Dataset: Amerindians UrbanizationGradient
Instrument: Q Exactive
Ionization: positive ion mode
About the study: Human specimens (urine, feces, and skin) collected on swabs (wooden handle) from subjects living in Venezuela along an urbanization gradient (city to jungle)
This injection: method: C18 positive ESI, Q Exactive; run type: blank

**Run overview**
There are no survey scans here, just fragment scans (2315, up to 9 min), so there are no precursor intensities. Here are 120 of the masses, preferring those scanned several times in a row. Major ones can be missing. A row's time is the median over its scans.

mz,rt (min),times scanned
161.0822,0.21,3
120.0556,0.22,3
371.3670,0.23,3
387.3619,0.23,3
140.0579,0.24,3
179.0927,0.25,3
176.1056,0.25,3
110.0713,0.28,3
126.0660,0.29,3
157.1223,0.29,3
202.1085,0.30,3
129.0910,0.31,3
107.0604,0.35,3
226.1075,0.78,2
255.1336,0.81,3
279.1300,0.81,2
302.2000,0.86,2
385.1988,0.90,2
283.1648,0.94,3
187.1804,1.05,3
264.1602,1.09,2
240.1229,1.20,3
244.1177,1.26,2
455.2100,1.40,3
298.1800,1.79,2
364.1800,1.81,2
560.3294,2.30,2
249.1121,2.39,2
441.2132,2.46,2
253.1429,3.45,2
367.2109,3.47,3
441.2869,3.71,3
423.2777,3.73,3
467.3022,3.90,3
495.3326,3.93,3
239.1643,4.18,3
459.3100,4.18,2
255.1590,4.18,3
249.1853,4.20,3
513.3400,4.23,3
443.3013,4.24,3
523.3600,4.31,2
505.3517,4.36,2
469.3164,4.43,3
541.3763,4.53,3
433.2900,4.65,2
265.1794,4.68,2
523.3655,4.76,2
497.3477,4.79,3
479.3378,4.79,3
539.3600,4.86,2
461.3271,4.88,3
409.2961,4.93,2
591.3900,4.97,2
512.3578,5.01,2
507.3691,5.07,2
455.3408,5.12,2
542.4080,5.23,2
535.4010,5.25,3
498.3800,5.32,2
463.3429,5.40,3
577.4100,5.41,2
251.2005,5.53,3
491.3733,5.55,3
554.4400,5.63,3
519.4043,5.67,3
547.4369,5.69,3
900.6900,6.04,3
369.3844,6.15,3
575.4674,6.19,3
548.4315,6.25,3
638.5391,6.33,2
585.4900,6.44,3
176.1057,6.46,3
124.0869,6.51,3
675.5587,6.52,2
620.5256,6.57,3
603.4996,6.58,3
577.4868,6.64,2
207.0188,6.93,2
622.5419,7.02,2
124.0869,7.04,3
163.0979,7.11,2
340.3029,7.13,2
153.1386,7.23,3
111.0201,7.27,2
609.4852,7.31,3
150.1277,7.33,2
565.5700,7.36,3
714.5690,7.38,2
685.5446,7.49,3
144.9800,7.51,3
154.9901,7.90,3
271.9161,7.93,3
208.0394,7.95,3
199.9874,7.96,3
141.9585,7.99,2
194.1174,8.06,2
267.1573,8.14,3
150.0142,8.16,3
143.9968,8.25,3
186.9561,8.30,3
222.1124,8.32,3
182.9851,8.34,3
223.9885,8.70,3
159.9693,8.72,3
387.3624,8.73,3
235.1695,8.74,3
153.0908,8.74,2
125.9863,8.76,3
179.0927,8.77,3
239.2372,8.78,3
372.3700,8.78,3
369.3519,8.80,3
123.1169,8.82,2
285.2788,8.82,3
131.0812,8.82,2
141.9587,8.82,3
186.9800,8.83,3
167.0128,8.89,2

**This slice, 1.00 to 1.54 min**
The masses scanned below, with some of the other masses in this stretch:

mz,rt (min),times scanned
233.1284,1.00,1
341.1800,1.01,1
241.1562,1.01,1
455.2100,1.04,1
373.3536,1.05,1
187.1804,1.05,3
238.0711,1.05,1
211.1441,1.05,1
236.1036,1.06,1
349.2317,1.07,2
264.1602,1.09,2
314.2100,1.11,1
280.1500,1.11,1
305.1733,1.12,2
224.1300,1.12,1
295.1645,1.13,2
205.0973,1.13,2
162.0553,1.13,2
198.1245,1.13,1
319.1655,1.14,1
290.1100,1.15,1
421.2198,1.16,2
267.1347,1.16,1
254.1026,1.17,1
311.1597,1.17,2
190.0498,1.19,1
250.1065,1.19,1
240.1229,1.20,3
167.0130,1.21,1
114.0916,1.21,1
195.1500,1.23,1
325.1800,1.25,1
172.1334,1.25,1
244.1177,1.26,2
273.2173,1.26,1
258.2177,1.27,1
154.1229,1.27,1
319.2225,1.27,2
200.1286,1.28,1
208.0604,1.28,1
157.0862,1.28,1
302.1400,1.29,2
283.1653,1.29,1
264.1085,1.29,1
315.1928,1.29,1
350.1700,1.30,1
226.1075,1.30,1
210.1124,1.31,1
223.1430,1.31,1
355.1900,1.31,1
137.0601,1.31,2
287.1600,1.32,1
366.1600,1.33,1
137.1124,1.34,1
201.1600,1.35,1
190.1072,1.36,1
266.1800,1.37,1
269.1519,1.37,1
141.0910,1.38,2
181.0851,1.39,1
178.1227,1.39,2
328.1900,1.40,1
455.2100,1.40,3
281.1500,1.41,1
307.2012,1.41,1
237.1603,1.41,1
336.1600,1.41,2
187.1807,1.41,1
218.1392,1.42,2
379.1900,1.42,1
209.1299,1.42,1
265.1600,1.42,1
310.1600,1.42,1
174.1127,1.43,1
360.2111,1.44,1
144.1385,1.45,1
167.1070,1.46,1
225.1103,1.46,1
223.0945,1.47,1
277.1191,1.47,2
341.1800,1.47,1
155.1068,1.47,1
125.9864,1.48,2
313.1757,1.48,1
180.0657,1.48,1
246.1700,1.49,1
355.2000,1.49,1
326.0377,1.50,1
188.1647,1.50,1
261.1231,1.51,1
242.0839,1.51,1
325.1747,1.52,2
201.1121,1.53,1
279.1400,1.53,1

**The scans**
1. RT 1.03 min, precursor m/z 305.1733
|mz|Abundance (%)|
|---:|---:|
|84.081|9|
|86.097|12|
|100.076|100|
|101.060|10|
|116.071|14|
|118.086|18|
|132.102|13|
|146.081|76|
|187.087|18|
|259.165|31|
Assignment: C13H25N2O6+; most likely C13H24N2O6 as [M+H]+. No structure assigned. Likely class: Carboxylic acids and derivatives.
Fragment ions:
84.081: C5H10N+
86.097: C5H12N+
100.076: C5H10NO+
101.060: C5H9O2+
116.071: C5H10NO2+
118.086: C5H12NO2+
132.102: C6H14NO2+
146.081: C6H12NO3+
187.087: C11H11N2O+
259.165: C12H23N2O4+ (loss of CH2O2)
Chance of each structure for C13H24N2O6 [M+H]+:
CCC(C)C(NC(=O)C(NC(C)C(=O)O)C(C)O)C(=O)O (in silico) (0.05)
CCC(C)C(NC(=O)C(C)NC(C(=O)O)C(C)O)C(=O)O (in silico) (0.05)
not listed (0.90)

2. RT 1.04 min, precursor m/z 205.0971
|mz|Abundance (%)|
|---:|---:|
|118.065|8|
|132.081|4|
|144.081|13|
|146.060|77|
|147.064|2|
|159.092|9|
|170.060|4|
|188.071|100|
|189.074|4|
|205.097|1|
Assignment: Putatively Tryptophan (C11H12N2O2, [M+H]+): NC(Cc1c[nH]c2ccccc12)C(=O)O The spectrum does not separate it from O=C(O)CNCc1c[nH]c2ccccc12. (Organoheterocyclic compounds / Indoles and derivatives).
Fragment ions:
118.065: C8H8N+ (loss of C3H5NO2)
132.081: C9H10N+ (loss of C2H3NO2)
144.081: C10H10N+ (loss of CH3NO2)
146.060: C9H8NO+ (loss of C2H5NO)
159.092: C10H11N2+ (loss of CH2O2)
170.060: C11H8NO+ (loss of H2O + NH3)
188.071: C11H10NO2+ (loss of NH3)
205.097: C11H13N2O2+ precursor

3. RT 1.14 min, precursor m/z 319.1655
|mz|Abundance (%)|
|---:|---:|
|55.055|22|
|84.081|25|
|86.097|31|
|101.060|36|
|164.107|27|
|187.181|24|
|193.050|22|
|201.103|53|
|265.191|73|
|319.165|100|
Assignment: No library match. No confident formula. Fragments with one fitting formula: 86.097 C5H12N+, 84.081 C5H10N+, 55.055 C4H7+. Commonly read as 86.097 (leucine or isoleucine immonium), 84.081 (lysine or pipecolate immonium), though other structures fit.

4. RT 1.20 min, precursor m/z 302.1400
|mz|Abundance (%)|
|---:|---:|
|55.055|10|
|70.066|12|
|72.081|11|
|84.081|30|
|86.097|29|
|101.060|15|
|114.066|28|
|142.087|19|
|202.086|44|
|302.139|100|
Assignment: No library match. No confident formula. Fragments with one fitting formula: 86.097 C5H12N+, 84.081 C5H10N+, 72.081 C4H10N+, 70.066 C4H8N+, 55.055 C4H7+. Commonly read as 86.097 (leucine or isoleucine immonium), 84.081 (lysine or pipecolate immonium), 70.066 (proline immonium), though other structures fit.

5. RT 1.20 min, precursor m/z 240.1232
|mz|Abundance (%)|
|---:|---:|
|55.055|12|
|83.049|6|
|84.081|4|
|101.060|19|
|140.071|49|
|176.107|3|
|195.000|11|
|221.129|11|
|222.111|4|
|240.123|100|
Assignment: Ion formula C12H18NO4+; adduct and structure open.
Fragment ions:
55.055: C4H7+
83.049: C5H7O+
84.081: C5H10N+
101.060: C5H9O2+
140.071: C7H10NO2+
176.107: C11H14NO+ (loss of CH2O2 + H2O)
222.111: C12H16NO3+ (loss of H2O)
240.123: C12H18NO4+ precursor
Chance of each structure for C12H17NO4 [M+H]+:
CCc1c(O)c(=O)ccn1CCCCC(=O)O (in silico) (0.17)
not listed (0.83)

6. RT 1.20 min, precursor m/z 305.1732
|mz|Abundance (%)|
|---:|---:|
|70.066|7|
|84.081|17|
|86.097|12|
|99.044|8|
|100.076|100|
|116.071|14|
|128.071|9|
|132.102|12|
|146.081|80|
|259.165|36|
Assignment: C13H25N2O6+; most likely C13H24N2O6 as [M+H]+. No structure assigned. Likely class: Carboxylic acids and derivatives.
Fragment ions:
70.066: C4H8N+
84.081: C5H10N+
86.097: C5H12N+
99.044: C5H7O2+
100.076: C5H10NO+
116.071: C5H10NO2+
128.071: C6H10NO2+
132.102: C6H14NO2+
146.081: C6H12NO3+
259.165: C12H23N2O4+ (loss of CH2O2)
Chance of each structure for C13H24N2O6 [M+H]+:
CCC(C)C(NC(=O)C(NC(C)C(=O)O)C(C)O)C(=O)O (in silico) (0.05)
CCC(C)C(NC(=O)C(C)NC(C(=O)O)C(C)O)C(=O)O (in silico) (0.05)
not listed (0.90)

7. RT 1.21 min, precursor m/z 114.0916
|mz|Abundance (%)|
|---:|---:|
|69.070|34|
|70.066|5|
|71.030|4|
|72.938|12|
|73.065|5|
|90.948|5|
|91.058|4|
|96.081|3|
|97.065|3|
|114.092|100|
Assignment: Ion formula C6H12NO+; adduct and structure open.
Fragment ions:
69.070: C5H9+ (loss of CH3NO)
70.066: C4H8N+ (loss of C2H4O)
73.065: C4H9O+ (loss of C2H3N)
96.081: C6H10N+ (loss of H2O)
97.065: C6H9O+ (loss of NH3)
114.092: C6H12NO+ precursor

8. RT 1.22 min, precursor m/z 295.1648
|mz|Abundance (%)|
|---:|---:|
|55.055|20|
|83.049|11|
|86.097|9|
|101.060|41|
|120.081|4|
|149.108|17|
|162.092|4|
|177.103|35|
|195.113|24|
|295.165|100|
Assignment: Ion formula C15H23N2O4+; adduct and structure open.
Fragment ions:
55.055: C4H7+
83.049: C5H7O+
86.097: C5H12N+
101.060: C5H9O2+
120.081: C8H10N+
149.108: C9H13N2+
162.092: C10H12NO+
177.103: C10H13N2O+
195.113: C10H15N2O2+
295.165: C15H23N2O4+ precursor

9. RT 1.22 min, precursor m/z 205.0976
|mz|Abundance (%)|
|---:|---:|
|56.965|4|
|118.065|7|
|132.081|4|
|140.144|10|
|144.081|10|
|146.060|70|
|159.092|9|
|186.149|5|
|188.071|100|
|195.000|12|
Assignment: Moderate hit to Tryptophan, NC(Cc1c[nH]c2ccccc12)C(=O)O; C11H12N2O2 as [M+H]+. The formula is firmer than the structure. The spectrum does not separate it from O=C(O)CNCc1c[nH]c2ccccc12.
Fragment ions:
118.065: C8H8N+ (loss of C3H5NO2)
132.081: C9H10N+ (loss of C2H3NO2)
144.081: C10H10N+ (loss of CH3NO2)
146.060: C9H8NO+ (loss of C2H5NO)
159.092: C10H11N2+ (loss of CH2O2)
188.071: C11H10NO2+ (loss of NH3)

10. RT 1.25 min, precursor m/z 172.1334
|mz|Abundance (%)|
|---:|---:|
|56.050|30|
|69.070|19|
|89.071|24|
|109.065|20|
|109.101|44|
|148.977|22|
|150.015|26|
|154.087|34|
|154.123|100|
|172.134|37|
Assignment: C9H18NO2+; most likely C9H17NO2 as [M+H]+. No structure assigned.
Fragment ions:
56.050: C3H6N+
69.070: C5H9+
109.065: C7H9O+
109.101: C8H13+ (loss of CH5NO2)
154.123: C9H16NO+ (loss of H2O)
172.134: C9H18NO2+ precursor

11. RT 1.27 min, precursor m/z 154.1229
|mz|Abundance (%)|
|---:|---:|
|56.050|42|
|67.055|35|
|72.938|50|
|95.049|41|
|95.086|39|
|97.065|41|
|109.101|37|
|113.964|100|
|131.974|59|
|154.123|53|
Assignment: Appears at about the same time as scan 10, and together they fit one molecule, C9H17NO2, as [M+H]+ there and [M+H-H2O]+ here. So this ion is probably C9H16NO+.
Fragment ions:
56.050: C3H6N+ (loss of C6H10O)
67.055: C5H7+ (loss of C4H9NO)
95.049: C6H7O+ (loss of C3H9N)
95.086: C7H11+ (loss of C2H5NO)
97.065: C6H9O+ (loss of C3H7N)
109.101: C8H13+ (loss of CH3NO)
154.123: C9H16NO+ precursor

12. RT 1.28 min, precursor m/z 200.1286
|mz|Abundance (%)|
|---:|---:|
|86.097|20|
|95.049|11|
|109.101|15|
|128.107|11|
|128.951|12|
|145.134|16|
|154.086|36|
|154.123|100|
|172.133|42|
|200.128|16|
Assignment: C10H18NO3+; most likely C10H17NO3 as [M+H]+. No structure assigned.
Fragment ions:
86.097: C5H12N+
95.049: C6H7O+
109.101: C8H13+ (loss of C2H5NO3)
128.107: C7H14NO+ (loss of C3H4O2)
154.086: C8H12NO2+ (loss of C2H6O)
154.123: C9H16NO+ (loss of CH2O2)
172.133: C9H18NO2+ (loss of CO)
200.128: C10H18NO3+ precursor

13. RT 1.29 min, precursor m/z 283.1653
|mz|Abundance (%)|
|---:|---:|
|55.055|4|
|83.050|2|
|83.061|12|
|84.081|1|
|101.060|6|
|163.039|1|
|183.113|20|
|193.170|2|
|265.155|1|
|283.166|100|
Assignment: Tentative composition C14H23N2O4+.
Fragment ions:
55.055: C4H7+
83.050: C5H7O+
83.061: C4H7N2+
84.081: C5H10N+
101.060: C5H9O2+
183.113: C9H15N2O2+
193.170: C12H21N2+ (loss of C2H2O4)
265.155: C14H21N2O3+ (loss of H2O)
283.166: C14H23N2O4+ precursor
Chance of each structure for C14H23N2O4 [M]+:
Cc1n(CCCCC(=O)O)cc[n+]1CCCCC(=O)O (in silico) (0.16)
not listed (0.84)

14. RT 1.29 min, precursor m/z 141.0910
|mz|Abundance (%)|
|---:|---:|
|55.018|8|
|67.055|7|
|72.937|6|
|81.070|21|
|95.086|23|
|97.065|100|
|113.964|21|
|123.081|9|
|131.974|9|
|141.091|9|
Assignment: Ion formula C8H13O2+; adduct and structure open.
Fragment ions:
55.018: C3H3O+ (loss of C5H10O)
67.055: C5H7+ (loss of C3H6O2)
81.070: C6H9+ (loss of C2H4O2)
95.086: C7H11+ (loss of CH2O2)
97.065: C6H9O+ (loss of C2H4O)
123.081: C8H11O+ (loss of H2O)
141.091: C8H13O2+ precursor
Chance of each structure for C8H12O2 [M+H]+:
ethenyl hex-2-enoate, C=COC(=O)C=CCCC (0.23)
6-ethenoxyhex-1-en-3-one, C=COCCCC(=O)C=C (0.07)
CCCC=CC(=O)CC=O (in silico) (0.05)
5-oxooct-6-enal, CC=CC(=O)CCCC=O (0.04)
ethenyl 4-methylpent-2-enoate, C=COC(=O)C=CC(C)C (0.04)
not listed (0.57)

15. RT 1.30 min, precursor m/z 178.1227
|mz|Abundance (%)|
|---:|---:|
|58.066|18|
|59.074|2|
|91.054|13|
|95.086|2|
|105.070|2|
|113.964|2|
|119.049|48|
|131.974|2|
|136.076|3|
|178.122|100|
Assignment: Ion formula C11H16NO+; adduct and structure open.
Fragment ions:
58.066: C3H8N+
91.054: C7H7+ (loss of C4H9NO)
119.049: C8H7O+ (loss of C3H9N)
136.076: C8H10NO+ (loss of C3H6)
178.122: C11H16NO+ precursor
Chance of each structure for C11H16NO [M]+:
(2-formylphenyl)methyl-trimethylazanium, C[N+](C)(C)Cc1ccccc1C=O (0.16)
trimethyl(phenacyl)azanium, C[N+](C)(C)CC(=O)c1ccccc1 (0.09)
(3-formylphenyl)methyl-trimethylazanium, C[N+](C)(C)Cc1cccc(C=O)c1 (0.06)
not listed (0.69)

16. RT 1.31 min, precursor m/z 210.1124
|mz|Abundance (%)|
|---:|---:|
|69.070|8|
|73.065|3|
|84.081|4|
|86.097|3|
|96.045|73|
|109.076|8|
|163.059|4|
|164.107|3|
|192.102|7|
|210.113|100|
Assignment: Ion formula C11H16NO3+; adduct and structure open.
Fragment ions:
69.070: C5H9+
73.065: C4H9O+
84.081: C5H10N+
86.097: C5H12N+
96.045: C5H6NO+
164.107: C10H14NO+ (loss of CH2O2)
192.102: C11H14NO2+ (loss of H2O)
210.113: C11H16NO3+ precursor
Chance of each structure for C11H15NO3 [M+H]+:
CCC(C)C(C(=O)O)n1ccccc1=O (in silico) (0.15)
2-(2-formylpyrrol-1-yl)-3-methylpentanoic acid, CCC(C)C(C(=O)O)n1cccc1C=O (0.05)
not listed (0.80)

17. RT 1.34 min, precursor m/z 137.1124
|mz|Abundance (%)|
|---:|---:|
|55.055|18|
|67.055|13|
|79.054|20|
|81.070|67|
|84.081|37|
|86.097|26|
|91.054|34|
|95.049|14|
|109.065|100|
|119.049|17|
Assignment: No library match. No confident formula.

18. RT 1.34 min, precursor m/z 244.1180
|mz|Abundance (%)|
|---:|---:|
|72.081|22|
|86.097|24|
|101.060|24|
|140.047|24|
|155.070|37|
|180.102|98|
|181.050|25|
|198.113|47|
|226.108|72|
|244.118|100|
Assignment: C11H18NO5+; most likely C11H17NO5 as [M+H]+. No structure assigned.
Fragment ions:
72.081: C4H10N+
86.097: C5H12N+
101.060: C5H9O2+
140.047: C7H8O3+•
155.070: C8H11O3+ (loss of C3H7NO2)
180.102: C10H14NO2+ (loss of CH2O2 + H2O)
181.050: C9H9O4+
198.113: C10H16NO3+ (loss of CH2O2)
226.108: C11H16NO4+ (loss of H2O)
244.118: C11H18NO5+ precursor
Chance of each structure for C11H17NO5 [M+H]+:
CC(C)C(NC(=O)CC=CCC(=O)O)C(=O)O (in silico) (0.10)
2-(3-methylbut-2-enoylamino)hexanedioic acid, CC(C)=CC(=O)NC(CCCC(=O)O)C(=O)O (0.05)
2-(cyclobutanecarbonylamino)hexanedioic acid, O=C(O)CCCC(NC(=O)C1CCC1)C(=O)O (0.03)
not listed (0.82)

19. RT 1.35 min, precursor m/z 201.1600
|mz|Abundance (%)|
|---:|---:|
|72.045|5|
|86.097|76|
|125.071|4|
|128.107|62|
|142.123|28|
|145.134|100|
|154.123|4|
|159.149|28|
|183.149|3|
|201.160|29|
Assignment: [M+H]+ of C10H20N2O2; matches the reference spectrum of O=C(CC)NCCCCCNC(C)=O.
Fragment ions:
72.045: C3H6NO+
86.097: C5H12N+
128.107: C7H14NO+ (loss of C3H7NO)
142.123: C8H16NO+ (loss of C2H5NO)
145.134: C7H17N2O+ (loss of C3H4O)
159.149: C8H19N2O+ (loss of C2H2O)
183.149: C10H19N2O+ (loss of H2O)
201.160: C10H21N2O2+ precursor

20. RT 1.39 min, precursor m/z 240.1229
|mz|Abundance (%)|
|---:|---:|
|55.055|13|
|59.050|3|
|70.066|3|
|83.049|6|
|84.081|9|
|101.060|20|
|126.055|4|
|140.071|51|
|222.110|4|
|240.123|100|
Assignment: Ion formula C12H18NO4+; adduct and structure open.
Fragment ions:
55.055: C4H7+
59.050: C3H7O+
70.066: C4H8N+
83.049: C5H7O+
84.081: C5H10N+
101.060: C5H9O2+
126.055: C6H8NO2+
140.071: C7H10NO2+
240.123: C12H18NO4+ precursor
Chance of each structure for C12H17NO4 [M+H]+:
CCc1c(O)c(=O)ccn1CCCCC(=O)O (in silico) (0.17)
not listed (0.83)

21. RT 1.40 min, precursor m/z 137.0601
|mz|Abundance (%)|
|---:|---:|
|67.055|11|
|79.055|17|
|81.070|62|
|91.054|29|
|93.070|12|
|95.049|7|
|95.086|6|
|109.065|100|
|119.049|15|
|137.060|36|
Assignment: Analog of 4-Methylcatechol (Cc1ccc(O)c(O)c1); mass difference +12.0000, +C. That gives C8H8O2 ([M+H]+). The link is tentative.
Fragment ions:
67.055: C5H7+ (loss of C3H2O2)
79.055: C6H7+ (loss of C2H2O2)
81.070: C6H9+ (loss of C2O2)
91.054: C7H7+ (loss of CH2O2)
93.070: C7H9+ (loss of CO2)
95.049: C6H7O+ (loss of C2H2O)
109.065: C7H9O+ (loss of CO)
119.049: C8H7O+ (loss of H2O)
137.060: C8H9O2+ precursor

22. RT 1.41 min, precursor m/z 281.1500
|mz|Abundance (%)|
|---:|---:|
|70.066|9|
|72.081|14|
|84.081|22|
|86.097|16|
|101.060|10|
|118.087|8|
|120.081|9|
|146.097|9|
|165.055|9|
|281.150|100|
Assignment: C14H21N2O4+; most likely C14H20N2O4 as [M+H]+. No structure assigned. Likely class: Carboxylic acids and derivatives.
Fragment ions:
70.066: C4H8N+
72.081: C4H10N+
84.081: C5H10N+
86.097: C5H12N+
101.060: C5H9O2+
118.087: C5H12NO2+
120.081: C8H10N+
146.097: C10H12N+
165.055: C9H9O3+
281.150: C14H21N2O4+ precursor

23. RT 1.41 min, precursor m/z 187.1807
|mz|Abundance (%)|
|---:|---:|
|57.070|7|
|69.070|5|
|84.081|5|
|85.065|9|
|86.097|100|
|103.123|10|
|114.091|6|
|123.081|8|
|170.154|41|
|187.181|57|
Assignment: C10H23N2O+; most likely C10H22N2O as [M+H]+. No structure assigned.
Fragment ions:
57.070: C4H9+
69.070: C5H9+
84.081: C5H10N+
85.065: C5H9O+
86.097: C5H12N+
103.123: C5H15N2+ (loss of C5H8O)
114.091: C6H12NO+ (loss of C4H11N)
170.154: C10H20NO+ (loss of NH3)
187.181: C10H23N2O+ precursor
Chance of each structure for C10H22N2O [M+H]+:
C5:0 Cadaverine, CCCCC(=O)NCCCCCN (in silico) (0.06)
N-(5-aminopentyl)-3-methylbutanamide, CC(C)CC(=O)NCCCCCN (in silico) (0.05)
not listed (0.89)

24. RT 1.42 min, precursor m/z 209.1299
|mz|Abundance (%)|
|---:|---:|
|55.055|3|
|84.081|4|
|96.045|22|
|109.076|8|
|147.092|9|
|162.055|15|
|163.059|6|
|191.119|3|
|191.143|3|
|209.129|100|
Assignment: Ion formula C11H17N2O2+; adduct and structure open.
Fragment ions:
55.055: C4H7+
84.081: C5H10N+
96.045: C5H6NO+
109.076: C6H9N2+
147.092: C9H11N2+ (loss of C2H6O2)
191.119: C11H15N2O+ (loss of H2O)
209.129: C11H17N2O2+ precursor

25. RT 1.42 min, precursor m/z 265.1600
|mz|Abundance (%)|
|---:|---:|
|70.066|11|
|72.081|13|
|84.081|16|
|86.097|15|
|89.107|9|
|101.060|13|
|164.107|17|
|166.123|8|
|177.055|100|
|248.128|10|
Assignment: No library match. No confident formula. Fragments with one fitting formula: 89.107 C4H13N2+, 86.097 C5H12N+, 84.081 C5H10N+, 72.081 C4H10N+, 70.066 C4H8N+. Commonly read as 86.097 (leucine or isoleucine immonium), 84.081 (lysine or pipecolate immonium), though other structures fit.

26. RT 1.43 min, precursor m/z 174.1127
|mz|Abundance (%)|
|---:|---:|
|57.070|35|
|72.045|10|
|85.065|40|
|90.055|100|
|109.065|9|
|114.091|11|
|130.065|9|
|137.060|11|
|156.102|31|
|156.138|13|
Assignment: C8H16NO3+; most likely C8H15NO3 as [M+H]+. No structure assigned. Likely class: Carboxylic acids and derivatives.
Fragment ions:
57.070: C4H9+
72.045: C3H6NO+
85.065: C5H9O+ (loss of C3H7NO2)
90.055: C3H8NO2+ (loss of C5H8O)
109.065: C7H9O+
114.091: C6H12NO+ (loss of C2H4O2)
156.102: C8H14NO2+ (loss of H2O)

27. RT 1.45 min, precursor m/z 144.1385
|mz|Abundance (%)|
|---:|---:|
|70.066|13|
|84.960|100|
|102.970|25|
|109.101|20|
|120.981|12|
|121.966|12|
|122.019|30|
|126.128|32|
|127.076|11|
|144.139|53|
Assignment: Ion formula C8H18NO+; adduct and structure open.

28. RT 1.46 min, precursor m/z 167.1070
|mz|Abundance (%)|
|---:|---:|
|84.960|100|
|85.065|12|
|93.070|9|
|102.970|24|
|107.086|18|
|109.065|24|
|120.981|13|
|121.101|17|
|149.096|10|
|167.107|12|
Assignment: C10H15O2+; most likely C10H14O2 as [M+H]+. No structure assigned. Much of the strong signal is not assigned to this ion.

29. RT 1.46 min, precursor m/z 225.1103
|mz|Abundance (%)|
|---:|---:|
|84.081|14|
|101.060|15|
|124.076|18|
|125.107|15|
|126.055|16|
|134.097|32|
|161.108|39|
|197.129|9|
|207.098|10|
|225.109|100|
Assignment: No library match. No confident formula. Fragments with one fitting formula: 134.097 C9H12N+, 84.081 C5H10N+. Commonly read as 84.081 (lysine or pipecolate immonium), though other structures fit.

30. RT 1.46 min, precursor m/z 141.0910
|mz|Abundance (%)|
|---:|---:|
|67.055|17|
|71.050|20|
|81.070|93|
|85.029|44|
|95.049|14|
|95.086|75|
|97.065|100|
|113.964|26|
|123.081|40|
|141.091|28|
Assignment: Ion formula C8H13O2+; adduct and structure open. Possibly formed in the source.
Fragment ions:
67.055: C5H7+ (loss of C3H6O2)
71.050: C4H7O+ (loss of C4H6O)
81.070: C6H9+ (loss of C2H4O2)
85.029: C4H5O2+ (loss of C4H8)
95.049: C6H7O+ (loss of C2H6O)
95.086: C7H11+ (loss of CH2O2)
97.065: C6H9O+ (loss of C2H4O)
123.081: C8H11O+ (loss of H2O)
141.091: C8H13O2+ precursor

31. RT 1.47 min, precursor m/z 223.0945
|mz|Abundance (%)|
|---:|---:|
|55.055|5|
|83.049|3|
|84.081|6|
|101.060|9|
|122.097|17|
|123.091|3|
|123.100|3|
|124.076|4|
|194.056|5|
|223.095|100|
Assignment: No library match. No confident formula. Fragments with one fitting formula: 84.081 C5H10N+, 55.055 C4H7+. Commonly read as 84.081 (lysine or pipecolate immonium), though other structures fit.

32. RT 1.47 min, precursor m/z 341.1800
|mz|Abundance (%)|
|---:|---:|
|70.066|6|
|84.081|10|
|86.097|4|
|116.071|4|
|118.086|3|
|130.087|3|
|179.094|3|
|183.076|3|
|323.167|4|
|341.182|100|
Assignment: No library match. No confident formula. Fragments with one fitting formula: 118.086 C5H12NO2+, 116.071 C5H10NO2+, 86.097 C5H12N+, 84.081 C5H10N+, 70.066 C4H8N+. Commonly read as 86.097 (leucine or isoleucine immonium), 84.081 (lysine or pipecolate immonium), 70.066 (proline immonium), though other structures fit.

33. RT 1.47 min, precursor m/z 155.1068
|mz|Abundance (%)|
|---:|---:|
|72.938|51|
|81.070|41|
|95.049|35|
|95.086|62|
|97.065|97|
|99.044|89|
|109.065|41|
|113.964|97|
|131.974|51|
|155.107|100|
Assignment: Ion formula C9H15O2+; adduct and structure open. Possibly formed in the source.
Fragment ions:
81.070: C6H9+ (loss of C3H6O2)
95.049: C6H7O+ (loss of C3H8O)
95.086: C7H11+ (loss of C2H4O2)
97.065: C6H9O+ (loss of C3H6O)
99.044: C5H7O2+ (loss of C4H8)
109.065: C7H9O+ (loss of C2H6O)
155.107: C9H15O2+ precursor

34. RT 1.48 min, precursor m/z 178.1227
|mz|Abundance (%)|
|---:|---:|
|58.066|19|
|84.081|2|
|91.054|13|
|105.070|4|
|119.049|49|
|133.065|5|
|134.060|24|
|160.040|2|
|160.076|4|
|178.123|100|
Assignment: Ion formula C11H16NO+; adduct and structure open.
Fragment ions:
58.066: C3H8N+
84.081: C5H10N+ (loss of C6H6O)
91.054: C7H7+ (loss of C4H9NO)
105.070: C8H9+ (loss of C3H7NO)
119.049: C8H7O+ (loss of C3H9N)
133.065: C9H9O+ (loss of C2H7N)
134.060: C8H8NO+ (loss of C3H8)
178.123: C11H16NO+ precursor
Chance of each structure for C11H16NO [M]+:
(2-formylphenyl)methyl-trimethylazanium, C[N+](C)(C)Cc1ccccc1C=O (0.16)
trimethyl(phenacyl)azanium, C[N+](C)(C)CC(=O)c1ccccc1 (0.09)
(3-formylphenyl)methyl-trimethylazanium, C[N+](C)(C)Cc1cccc(C=O)c1 (0.06)
not listed (0.69)

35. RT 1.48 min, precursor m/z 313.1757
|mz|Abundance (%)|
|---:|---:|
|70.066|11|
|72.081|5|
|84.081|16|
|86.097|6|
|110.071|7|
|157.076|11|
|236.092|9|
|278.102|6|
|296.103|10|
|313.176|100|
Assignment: Tentative composition C15H25N2O5+. This ion alone may not settle the call.
Fragment ions:
70.066: C4H8N+
72.081: C4H10N+
84.081: C5H10N+
86.097: C5H12N+
157.076: C10H9N2+
236.092: C12H14NO4+
313.176: C15H25N2O5+ precursor

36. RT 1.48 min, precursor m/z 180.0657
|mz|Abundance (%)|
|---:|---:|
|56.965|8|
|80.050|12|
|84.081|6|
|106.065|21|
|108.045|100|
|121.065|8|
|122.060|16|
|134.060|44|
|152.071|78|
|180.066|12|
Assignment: Ion formula C9H10NO3+; adduct and structure open.
Fragment ions:
80.050: C5H6N+
106.065: C7H8N+ (loss of C2H2O3)
108.045: C6H6NO+ (loss of C3H4O2)
121.065: C8H9O+ (loss of CHNO2)
122.060: C7H8NO+ (loss of C2H2O2)
134.060: C8H8NO+ (loss of CH2O2)
152.071: C8H10NO2+ (loss of CO)
180.066: C9H10NO3+ precursor
Chance of each structure:
2-[2-formyl-5-(hydroxymethyl)pyrrol-1-yl]propanoic acid, CC(C(=O)O)n1c(C=O)ccc1CO as [M+H-H2O]+ (in silico) (0.17)
CC1C(=O)OCc2ccc(C=O)n21 as [M+H]+ (0.04)
not listed (0.79)

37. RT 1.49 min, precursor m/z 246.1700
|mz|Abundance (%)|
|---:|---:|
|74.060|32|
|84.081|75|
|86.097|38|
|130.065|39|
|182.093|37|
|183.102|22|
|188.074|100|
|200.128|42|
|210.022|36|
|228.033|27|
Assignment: Tentative composition C12H24NO4+.
Fragment ions:
74.060: C3H8NO+
84.081: C5H10N+
86.097: C5H12N+
130.065: C9H8N+
182.093: C10H14O3+•
183.102: C10H15O3+
200.128: C10H18NO3+ (loss of C2H6O)

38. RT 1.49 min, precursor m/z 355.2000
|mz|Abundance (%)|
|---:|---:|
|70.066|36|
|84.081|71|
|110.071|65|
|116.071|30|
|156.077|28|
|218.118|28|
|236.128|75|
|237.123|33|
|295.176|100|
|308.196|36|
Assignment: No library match. No confident formula. Fragments with one fitting formula: 116.071 C5H10NO2+, 84.081 C5H10N+, 70.066 C4H8N+. Commonly read as 84.081 (lysine or pipecolate immonium), 70.066 (proline immonium), though other structures fit.

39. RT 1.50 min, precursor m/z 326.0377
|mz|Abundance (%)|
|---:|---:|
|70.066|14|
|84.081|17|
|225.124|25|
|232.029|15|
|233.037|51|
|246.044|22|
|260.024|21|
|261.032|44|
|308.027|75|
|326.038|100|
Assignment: Likely Urothion, CSc1c(C(O)CO)sc2nc3nc(N)[nH]c(=O)c3nc12 (C11H11N5O3S2, [M+H]+). Likely class: Pteridines and derivatives.
Fragment ions:
70.066: C4H8N+
232.029: C9H6N5OS+ (loss of C2H6O2S)
246.044: C10H8N5OS+ (loss of CH4O2S)
260.024: C10H6N5O2S+
261.032: C10H7N5O2S+•
308.027: C11H10N5O2S2+ (loss of H2O)
326.038: C11H12N5O3S2+ precursor
Chance of each structure for C11H11N5O3S2 [M+H]+:
Urothion, CSc1c(C(O)CO)sc2nc3nc(N)[nH]c(=O)c3nc12 (0.71)
not listed (0.29)

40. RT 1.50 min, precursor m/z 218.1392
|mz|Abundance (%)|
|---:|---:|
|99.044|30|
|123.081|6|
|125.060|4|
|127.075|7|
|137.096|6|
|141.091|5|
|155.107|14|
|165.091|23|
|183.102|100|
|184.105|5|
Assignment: C10H20NO4+; most likely C10H16O4 as [M+NH4]+. No structure assigned.
Fragment ions:
99.044: C5H7O2+
123.081: C8H11O+
127.075: C7H11O2+ (loss of C3H9NO2)
137.096: C9H13O+
141.091: C8H13O2+ (loss of C2H7NO2)
155.107: C9H15O2+ (loss of CH5NO2)
165.091: C10H13O2+ (loss of 2 H2O + NH3)
183.102: C10H15O3+ (loss of H2O + NH3)
Chance of each structure for C10H16O4 [M+NH4]+:
6,9-dioxo-decanoic acid, CC(=O)CCC(=O)CCCCC(=O)O (0.18)
not listed (0.82)

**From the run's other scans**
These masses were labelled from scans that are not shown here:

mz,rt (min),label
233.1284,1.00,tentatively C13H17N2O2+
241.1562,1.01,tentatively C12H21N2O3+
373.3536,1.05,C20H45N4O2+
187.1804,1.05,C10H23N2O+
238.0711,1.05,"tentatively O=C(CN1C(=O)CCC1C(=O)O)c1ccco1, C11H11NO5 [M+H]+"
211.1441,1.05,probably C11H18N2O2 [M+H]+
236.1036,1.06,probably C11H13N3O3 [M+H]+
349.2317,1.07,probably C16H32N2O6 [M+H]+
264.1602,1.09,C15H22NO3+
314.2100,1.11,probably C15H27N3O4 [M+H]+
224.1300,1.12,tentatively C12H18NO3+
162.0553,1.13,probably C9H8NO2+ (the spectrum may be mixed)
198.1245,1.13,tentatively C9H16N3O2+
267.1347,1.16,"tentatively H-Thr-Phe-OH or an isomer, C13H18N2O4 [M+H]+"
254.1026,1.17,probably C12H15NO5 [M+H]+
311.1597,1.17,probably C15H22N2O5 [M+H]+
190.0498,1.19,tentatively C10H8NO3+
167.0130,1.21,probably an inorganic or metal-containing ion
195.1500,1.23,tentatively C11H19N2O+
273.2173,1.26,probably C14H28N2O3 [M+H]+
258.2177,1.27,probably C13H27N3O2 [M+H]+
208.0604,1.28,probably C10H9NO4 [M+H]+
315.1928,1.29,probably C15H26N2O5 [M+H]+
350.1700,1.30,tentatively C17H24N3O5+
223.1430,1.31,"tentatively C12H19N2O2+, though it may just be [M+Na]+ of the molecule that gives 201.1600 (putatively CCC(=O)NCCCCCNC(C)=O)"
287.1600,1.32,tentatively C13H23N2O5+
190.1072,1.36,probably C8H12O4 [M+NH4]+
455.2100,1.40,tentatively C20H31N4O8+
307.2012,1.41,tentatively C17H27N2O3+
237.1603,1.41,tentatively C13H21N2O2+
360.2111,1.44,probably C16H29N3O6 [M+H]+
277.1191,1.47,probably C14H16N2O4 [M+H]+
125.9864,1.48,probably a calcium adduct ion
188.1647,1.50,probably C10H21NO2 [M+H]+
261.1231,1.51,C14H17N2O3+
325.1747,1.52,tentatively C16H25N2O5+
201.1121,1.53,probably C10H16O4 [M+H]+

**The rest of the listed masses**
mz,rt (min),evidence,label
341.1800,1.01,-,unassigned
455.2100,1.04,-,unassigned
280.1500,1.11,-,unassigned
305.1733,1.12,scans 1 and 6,probably C13H24N2O6 [M+H]+
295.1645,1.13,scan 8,C15H23N2O4+
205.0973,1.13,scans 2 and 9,"putatively Tryptophan or an isomer, C11H12N2O2 [M+H]+"
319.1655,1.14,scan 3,unassigned
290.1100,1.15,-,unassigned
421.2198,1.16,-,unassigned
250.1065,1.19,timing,probably [M+H-NH3]+ of the molecule that gives 267.1347 (tentatively H-Thr-Phe-OH or an isomer)
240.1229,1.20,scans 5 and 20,C12H18NO4+
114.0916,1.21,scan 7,C6H12NO+
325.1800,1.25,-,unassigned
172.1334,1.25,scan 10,probably C9H17NO2 [M+H]+
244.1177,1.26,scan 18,probably C11H17NO5 [M+H]+
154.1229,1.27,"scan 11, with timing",probably [M+H-H2O]+ of the molecule that gives 172.1334 (C9H17NO2)
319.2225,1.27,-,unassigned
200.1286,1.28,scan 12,probably C10H17NO3 [M+H]+
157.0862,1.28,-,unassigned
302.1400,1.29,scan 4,unassigned
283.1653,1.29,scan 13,tentatively C14H23N2O4+
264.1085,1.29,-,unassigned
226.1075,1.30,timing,probably [M+H-H2O]+ of the molecule that gives 244.1177 (C11H17NO5)
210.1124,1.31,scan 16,C11H16NO3+
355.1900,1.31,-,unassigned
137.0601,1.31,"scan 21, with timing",probably [M+H-2H2O]+ of the molecule that gives 190.1072 (C8H12O4)
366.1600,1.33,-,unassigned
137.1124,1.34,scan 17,unassigned
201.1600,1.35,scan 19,"putatively CCC(=O)NCCCCCNC(C)=O, C10H20N2O2 [M+H]+"
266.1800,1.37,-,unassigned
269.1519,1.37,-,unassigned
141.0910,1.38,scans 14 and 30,C8H13O2+
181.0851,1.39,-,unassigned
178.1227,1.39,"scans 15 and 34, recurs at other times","C11H16NO+ (perhaps background, or a peak's tail)"
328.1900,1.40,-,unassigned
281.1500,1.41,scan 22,probably C14H20N2O4 [M+H]+
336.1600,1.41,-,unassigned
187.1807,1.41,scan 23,probably C10H22N2O [M+H]+
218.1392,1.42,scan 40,probably C10H16O4 [M+NH4]+
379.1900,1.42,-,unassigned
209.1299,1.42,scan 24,C11H17N2O2+
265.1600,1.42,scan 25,unassigned
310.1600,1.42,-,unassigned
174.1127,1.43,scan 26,probably C8H15NO3 [M+H]+
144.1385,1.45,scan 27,probably C8H18NO+
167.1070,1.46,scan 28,probably C10H14O2 [M+H]+ (the spectrum may be mixed)
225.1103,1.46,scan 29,unassigned
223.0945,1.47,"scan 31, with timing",probably [M+Na]+ of the molecule that gives 218.1392 (C10H16O4)
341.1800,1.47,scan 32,unassigned
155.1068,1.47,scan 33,C9H15O2+
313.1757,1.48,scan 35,tentatively C15H25N2O5+
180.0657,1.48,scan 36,C9H10NO3+
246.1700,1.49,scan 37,tentatively C12H24NO4+
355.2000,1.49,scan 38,unassigned
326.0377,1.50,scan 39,"likely Urothion, C11H11N5O3S2 [M+H]+"
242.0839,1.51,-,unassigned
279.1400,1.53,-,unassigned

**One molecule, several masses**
- At 1.16 min, 2 masses probably come from one molecule, tentatively H-Thr-Phe-OH or an isomer (C13H18N2O4): 267.1347 [M+H]+ and 250.1065 [M+H-NH3]+.
- At 1.25 min, 2 masses probably come from one molecule, C9H17NO2: 172.1334 [M+H]+ and 154.1229 [M+H-H2O]+.
- At 1.26 min, 2 masses probably come from one molecule, C11H17NO5: 244.1177 [M+H]+ and 226.1075 [M+H-H2O]+.
- At 1.36 min, 2 masses probably come from one molecule, C8H12O4: 190.1072 [M+NH4]+ and 137.0601 [M+H-2H2O]+.
- At 1.42 min, 2 masses probably come from one molecule, C10H16O4: 218.1392 [M+NH4]+ and 223.0945 [M+Na]+.